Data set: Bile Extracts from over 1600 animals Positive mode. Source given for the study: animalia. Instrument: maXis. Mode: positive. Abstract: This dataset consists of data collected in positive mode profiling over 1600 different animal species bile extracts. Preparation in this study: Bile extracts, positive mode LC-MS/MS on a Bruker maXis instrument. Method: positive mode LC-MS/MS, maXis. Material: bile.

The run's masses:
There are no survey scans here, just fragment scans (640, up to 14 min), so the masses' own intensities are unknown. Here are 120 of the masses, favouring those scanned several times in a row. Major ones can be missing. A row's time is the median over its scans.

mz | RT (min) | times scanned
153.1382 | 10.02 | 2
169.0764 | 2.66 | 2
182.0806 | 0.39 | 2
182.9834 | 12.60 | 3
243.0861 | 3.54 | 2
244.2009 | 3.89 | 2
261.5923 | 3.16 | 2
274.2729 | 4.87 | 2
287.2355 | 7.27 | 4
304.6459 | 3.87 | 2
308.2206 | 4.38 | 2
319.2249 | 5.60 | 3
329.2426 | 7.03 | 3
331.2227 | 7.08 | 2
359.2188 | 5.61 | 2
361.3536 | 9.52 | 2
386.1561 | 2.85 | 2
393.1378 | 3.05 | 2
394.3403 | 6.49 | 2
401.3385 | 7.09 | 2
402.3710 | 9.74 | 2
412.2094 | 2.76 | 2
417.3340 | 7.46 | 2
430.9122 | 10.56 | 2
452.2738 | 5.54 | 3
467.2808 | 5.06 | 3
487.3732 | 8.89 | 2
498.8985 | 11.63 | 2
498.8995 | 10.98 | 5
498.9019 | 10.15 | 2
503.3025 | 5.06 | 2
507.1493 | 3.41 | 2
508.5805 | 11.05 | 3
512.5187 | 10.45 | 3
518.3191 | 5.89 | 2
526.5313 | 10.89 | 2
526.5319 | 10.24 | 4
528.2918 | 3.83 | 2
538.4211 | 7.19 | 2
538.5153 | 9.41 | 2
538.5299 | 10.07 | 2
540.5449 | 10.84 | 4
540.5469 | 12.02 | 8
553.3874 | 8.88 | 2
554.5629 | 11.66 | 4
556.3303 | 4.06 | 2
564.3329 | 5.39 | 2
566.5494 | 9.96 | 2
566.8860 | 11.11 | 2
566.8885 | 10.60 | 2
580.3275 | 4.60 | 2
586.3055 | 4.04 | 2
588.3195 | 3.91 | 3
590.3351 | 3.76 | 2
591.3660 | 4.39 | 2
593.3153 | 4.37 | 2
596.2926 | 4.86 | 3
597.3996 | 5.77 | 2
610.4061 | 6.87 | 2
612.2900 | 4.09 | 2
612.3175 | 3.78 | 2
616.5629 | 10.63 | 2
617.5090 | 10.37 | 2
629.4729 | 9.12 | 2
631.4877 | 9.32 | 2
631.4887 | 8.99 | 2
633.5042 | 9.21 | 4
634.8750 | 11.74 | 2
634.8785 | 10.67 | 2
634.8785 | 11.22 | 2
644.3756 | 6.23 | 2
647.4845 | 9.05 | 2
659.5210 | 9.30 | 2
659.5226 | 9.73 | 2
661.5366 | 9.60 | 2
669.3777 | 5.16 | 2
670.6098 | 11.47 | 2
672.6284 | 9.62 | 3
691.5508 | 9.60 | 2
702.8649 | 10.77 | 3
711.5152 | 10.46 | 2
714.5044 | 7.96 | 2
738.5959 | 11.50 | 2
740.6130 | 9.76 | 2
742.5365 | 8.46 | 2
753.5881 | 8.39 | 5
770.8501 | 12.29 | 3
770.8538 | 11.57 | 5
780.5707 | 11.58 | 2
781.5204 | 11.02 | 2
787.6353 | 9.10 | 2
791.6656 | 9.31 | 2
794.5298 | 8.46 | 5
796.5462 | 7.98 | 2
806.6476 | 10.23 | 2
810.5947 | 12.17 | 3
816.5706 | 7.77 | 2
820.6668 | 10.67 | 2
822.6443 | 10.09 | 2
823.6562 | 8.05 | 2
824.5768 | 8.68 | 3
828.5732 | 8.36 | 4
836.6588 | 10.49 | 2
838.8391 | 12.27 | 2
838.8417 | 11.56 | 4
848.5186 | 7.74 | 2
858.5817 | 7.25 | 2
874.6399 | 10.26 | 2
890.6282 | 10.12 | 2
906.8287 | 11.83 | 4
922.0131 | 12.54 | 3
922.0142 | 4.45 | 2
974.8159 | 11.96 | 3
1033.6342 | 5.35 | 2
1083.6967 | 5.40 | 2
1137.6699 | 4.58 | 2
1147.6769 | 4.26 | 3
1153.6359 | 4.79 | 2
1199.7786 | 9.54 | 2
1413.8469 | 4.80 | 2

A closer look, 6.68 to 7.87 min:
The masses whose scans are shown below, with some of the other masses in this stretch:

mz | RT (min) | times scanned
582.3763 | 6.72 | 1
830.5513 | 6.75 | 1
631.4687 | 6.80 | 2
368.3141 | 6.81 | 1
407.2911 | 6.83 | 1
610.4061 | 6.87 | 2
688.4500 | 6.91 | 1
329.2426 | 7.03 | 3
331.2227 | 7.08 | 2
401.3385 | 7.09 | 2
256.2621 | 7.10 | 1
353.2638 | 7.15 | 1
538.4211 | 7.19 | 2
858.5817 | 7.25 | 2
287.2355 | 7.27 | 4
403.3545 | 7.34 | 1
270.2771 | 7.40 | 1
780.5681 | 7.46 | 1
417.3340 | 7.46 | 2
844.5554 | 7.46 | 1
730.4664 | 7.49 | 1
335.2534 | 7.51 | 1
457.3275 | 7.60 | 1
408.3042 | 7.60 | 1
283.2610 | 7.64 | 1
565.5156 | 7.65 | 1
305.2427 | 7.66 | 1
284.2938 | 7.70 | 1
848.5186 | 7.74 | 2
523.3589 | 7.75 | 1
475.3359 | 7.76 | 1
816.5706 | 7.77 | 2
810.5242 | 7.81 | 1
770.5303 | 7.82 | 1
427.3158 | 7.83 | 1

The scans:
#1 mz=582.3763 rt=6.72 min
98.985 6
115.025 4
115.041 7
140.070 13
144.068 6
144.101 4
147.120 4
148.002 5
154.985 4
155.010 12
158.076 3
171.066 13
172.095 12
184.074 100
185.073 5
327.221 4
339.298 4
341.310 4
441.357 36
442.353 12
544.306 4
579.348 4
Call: Tentative composition C28H57NO9P+. A better scan would help confirm this. (p = 0.71).
Annotated peaks:
  98.985 H4O4P+
  140.070 C7H10NO2+
  144.101 C7H14NO2+
  155.010 C3H8O5P+
  171.066 C8H11O4+
  172.095 C8H14NO3+
  441.357 C26H49O5+
  442.353 C25H48NO5+

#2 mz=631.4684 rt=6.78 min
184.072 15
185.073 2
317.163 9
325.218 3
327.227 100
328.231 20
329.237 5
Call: Tentative composition C40H64NaO4+. (p = 0.72).
Annotated peaks:
  327.227 C20H32NaO2+

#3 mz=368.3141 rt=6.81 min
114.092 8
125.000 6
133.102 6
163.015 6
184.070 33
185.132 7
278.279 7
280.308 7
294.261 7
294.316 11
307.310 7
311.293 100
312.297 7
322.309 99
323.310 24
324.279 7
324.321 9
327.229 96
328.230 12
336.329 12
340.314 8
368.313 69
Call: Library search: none. No formula scored well. Precursor loses CH2O2 to 322.309, C2H2O3 to 294.316.

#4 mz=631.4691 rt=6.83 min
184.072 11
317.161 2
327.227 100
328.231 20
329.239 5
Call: Tentative composition C40H64NaO4+. A better scan would help confirm this. (p = 0.70).
Annotated peaks:
  327.227 C20H32NaO2+

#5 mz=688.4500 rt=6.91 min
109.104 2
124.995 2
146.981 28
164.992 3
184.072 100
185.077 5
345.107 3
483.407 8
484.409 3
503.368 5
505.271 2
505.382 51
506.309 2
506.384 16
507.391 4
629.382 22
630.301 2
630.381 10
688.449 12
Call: A weak lead: PS O-30:3, C36H66NO9P, [M+H]+. A better scan would help confirm this. (p = 0.65).
Annotated peaks:
  503.368 C31H51O5+
  505.382 C31H54O3P+
  629.382 C33H58O9P+ (loss of C3H9N)
  630.381 C32H57NO9P+ (loss of C4H10)
  688.449 C36H67NO9P+ precursor

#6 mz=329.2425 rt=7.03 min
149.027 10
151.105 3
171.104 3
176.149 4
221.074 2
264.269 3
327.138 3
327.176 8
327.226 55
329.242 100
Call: Tentative composition C20H34NaO2+. Another ion of the same compound would help confirm this.

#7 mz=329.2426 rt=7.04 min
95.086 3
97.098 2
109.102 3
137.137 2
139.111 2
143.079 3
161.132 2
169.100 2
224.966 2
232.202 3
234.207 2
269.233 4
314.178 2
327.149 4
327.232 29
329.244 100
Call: Tentative composition C20H34NaO2+. Another ion of the same compound would help confirm this.

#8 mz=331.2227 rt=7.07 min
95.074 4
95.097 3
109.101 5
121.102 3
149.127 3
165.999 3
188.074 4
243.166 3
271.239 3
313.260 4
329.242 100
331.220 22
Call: Tentative composition C19H32NaO3+. Another ion of the same compound would help confirm this. Much of the strong signal is not assigned to this ion.

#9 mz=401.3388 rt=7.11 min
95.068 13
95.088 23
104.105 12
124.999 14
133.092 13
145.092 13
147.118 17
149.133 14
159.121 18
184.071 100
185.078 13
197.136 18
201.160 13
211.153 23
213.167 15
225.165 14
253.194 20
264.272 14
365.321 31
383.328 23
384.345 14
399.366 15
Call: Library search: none. No formula scored well. Precursor loses H2O to 383.328. Small ions: 149.133 C11H17+, 104.105 C5H14NO+.

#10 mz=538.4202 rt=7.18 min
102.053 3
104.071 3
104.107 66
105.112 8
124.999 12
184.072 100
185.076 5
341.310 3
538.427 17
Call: A weak lead: LPC O-20:0, C28H60NO6P, [M+H]+. (p = 0.66).
Annotated peaks:
  104.107 C5H14NO+
  124.999 C2H6O4P+
  538.427 C28H61NO6P+ precursor

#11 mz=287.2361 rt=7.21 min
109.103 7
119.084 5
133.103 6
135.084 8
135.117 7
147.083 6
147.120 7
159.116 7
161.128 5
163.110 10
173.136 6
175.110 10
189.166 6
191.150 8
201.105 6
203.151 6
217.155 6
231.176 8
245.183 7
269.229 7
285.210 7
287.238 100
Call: Composition C20H31O+; not identified further.

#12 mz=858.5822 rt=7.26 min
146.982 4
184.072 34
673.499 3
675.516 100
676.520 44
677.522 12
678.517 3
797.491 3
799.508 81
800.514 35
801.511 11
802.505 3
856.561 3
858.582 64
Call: Ion C46H85NO11P+, likely [M+H]+ of C46H84NO11P; structure open. A better scan would help confirm this. (p = 0.73).
Annotated peaks:
  146.982 C4H4O4P+
  799.508 C43H76O11P+ (loss of C3H9N)
  858.582 C46H85NO11P+ precursor

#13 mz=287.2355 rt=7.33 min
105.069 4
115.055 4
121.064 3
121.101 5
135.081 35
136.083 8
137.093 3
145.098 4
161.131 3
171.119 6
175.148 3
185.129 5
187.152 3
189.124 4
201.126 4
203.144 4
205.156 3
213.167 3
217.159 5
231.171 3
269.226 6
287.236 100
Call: Composition C20H31O+; not identified further. (p = 0.93).
Annotated peaks:
  105.069 C8H9+
  115.055 C9H7+
  121.064 C8H9O+
  121.101 C9H13+
  135.081 C9H11O+
  161.131 C12H17+
  175.148 C13H19+
  201.126 C14H17O+ (loss of C6H14)
  203.144 C14H19O+ (loss of C6H12)
  205.156 C14H21O+ (loss of C6H10)
  217.159 C15H21O+ (loss of C5H10)
  231.171 C16H23O+ (loss of C4H8)
  269.226 C20H29+ (loss of H2O)
  287.236 C20H31O+ precursor

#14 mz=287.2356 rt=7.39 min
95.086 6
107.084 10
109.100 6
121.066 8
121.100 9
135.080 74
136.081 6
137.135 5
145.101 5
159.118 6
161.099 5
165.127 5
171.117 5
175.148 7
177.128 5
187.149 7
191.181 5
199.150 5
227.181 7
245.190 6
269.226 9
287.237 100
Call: Composition C20H31O+; not identified further. (p = 1.00).
Annotated peaks:
  95.086 C7H11+
  107.084 C8H11+
  109.100 C8H13+
  121.066 C8H9O+
  121.100 C9H13+
  135.080 C9H11O+
  145.101 C11H13+
  159.118 C12H15+
  165.127 C11H17O+
  171.117 C13H15+
  175.148 C13H19+
  177.128 C12H17O+
  187.149 C14H19+
  199.150 C15H19+ (loss of C5H12O)
  245.190 C17H25O+ (loss of C3H6)
  269.226 C20H29+ (loss of H2O)
  287.237 C20H31O+ precursor

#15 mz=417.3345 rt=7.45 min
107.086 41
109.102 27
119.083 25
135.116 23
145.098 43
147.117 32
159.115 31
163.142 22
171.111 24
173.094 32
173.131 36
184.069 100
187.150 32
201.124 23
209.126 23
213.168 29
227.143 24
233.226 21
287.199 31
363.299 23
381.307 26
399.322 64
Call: Composition C27H45O3+; not identified further.

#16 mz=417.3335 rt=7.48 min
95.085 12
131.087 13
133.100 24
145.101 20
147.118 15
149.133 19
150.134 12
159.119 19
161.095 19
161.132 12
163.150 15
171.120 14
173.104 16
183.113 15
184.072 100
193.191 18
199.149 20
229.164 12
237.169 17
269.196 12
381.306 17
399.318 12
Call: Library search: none. No formula scored well. Small ions: 149.133 C11H17+.

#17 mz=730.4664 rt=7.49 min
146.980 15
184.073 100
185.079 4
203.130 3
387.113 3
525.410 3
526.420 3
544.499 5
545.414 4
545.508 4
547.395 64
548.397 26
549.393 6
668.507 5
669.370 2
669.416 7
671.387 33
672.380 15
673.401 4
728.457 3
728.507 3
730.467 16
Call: Composition C36H70NNaO10P+; not identified further. (p = 0.97). Likely class: Glycerophospholipids.
Annotated peaks:
  146.980 C2H5NaO4P+
  671.387 C33H61NaO10P+ (loss of C3H9N)
  672.380 C32H60NNaO10P+ (loss of C4H10)
  673.401 C33H63NaO10P+ (loss of C3H7N)
  730.467 C36H70NNaO10P+ precursor

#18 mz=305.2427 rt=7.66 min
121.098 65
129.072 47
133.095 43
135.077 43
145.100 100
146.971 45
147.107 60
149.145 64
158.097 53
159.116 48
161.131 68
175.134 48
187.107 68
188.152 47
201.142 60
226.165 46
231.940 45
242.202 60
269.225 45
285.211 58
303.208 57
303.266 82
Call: Composition C18H34NaO2+; not identified further. Another ion of the same compound would help confirm this.

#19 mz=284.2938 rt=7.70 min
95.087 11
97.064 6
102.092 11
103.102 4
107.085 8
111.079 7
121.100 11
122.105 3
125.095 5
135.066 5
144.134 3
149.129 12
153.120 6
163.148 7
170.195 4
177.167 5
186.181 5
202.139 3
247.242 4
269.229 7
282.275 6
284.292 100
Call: Tentative composition C18H38NO+. A better scan would help confirm this.

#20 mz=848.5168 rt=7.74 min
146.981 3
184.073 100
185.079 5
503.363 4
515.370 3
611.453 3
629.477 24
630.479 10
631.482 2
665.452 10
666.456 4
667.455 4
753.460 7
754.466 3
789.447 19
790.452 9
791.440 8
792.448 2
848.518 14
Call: Composition C48H76NNaO8P+; not identified further. (p = 0.91). Likely class: Glycerophospholipids. A better scan would help confirm this.
Annotated peaks:
  789.447 C45H67NaO8P+ (loss of C3H9N)
  848.518 C48H76NNaO8P+ precursor

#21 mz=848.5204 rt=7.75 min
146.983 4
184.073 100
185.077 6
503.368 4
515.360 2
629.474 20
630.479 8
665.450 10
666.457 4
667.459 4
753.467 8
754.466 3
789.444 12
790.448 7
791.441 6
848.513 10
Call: Composition C48H76NNaO8P+; not identified further. (p = 0.93). Likely class: Glycerophospholipids.
Annotated peaks:
  789.444 C45H67NaO8P+ (loss of C3H9N)
  848.513 C48H76NNaO8P+ precursor

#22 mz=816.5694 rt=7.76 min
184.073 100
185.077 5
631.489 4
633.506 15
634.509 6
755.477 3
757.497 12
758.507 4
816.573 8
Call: Tentative composition C42H84NNaO10P+. Another ion of the same compound would help confirm this. (p = 0.74).
Annotated peaks:
  757.497 C39H75NaO10P+ (loss of C3H9N)
  816.573 C42H84NNaO10P+ precursor

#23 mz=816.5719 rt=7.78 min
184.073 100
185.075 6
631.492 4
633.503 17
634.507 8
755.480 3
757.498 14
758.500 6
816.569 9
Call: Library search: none. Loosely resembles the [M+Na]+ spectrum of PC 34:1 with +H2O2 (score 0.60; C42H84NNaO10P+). No formula scored well. Precursor loses C3H9N to 757.498.

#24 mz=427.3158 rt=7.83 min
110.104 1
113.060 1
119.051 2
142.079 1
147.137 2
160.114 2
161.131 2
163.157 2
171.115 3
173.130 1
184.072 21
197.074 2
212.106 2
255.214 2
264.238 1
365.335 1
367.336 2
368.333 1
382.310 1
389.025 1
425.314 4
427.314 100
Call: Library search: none. No formula scored well. Small ions: 163.157 C6H19N4O+, 147.137 C8H19O2+.

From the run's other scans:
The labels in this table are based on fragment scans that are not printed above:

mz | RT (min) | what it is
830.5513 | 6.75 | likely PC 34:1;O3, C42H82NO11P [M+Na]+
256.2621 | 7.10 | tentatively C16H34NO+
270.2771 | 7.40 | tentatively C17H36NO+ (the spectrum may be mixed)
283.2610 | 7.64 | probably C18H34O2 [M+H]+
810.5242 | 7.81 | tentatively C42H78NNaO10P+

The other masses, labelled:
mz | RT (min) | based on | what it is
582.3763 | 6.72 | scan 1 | tentatively C28H57NO9P+
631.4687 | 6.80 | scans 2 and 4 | tentatively C40H64NaO4+
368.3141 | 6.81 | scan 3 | no label
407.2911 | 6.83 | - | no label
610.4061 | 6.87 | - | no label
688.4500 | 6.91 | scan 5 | tentatively PS O-30:3, C36H66NO9P [M+H]+
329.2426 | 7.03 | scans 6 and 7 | tentatively C20H34NaO2+
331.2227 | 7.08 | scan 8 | tentatively C19H32NaO3+ (the spectrum may be mixed)
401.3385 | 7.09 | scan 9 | no label
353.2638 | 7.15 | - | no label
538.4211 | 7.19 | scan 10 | tentatively LPC O-20:0, C28H60NO6P [M+H]+
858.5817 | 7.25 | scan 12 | probably C46H84NO11P [M+H]+
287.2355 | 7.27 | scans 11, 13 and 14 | probably C20H31O+
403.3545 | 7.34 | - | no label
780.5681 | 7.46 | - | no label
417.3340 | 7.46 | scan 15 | probably C27H45O3+
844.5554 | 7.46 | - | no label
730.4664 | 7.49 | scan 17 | C36H70NNaO10P+
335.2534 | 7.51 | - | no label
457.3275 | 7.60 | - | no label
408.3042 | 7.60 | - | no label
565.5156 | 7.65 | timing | probably [2M+H]+ of the molecule that gives 283.2610 (C18H34O2)
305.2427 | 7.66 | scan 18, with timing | probably [M+Na]+ of the molecule that gives 283.2610 (C18H34O2)
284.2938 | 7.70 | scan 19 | tentatively C18H38NO+
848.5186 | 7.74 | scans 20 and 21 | probably C48H76NNaO8P+
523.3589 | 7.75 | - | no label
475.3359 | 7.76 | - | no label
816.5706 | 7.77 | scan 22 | tentatively C42H84NNaO10P+
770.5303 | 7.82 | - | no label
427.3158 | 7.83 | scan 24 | no label

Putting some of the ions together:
- At 7.64 min, 3 masses probably come from one molecule, C18H34O2: 283.2610 [M+H]+, 305.2427 [M+Na]+ and 565.5156 [2M+H]+.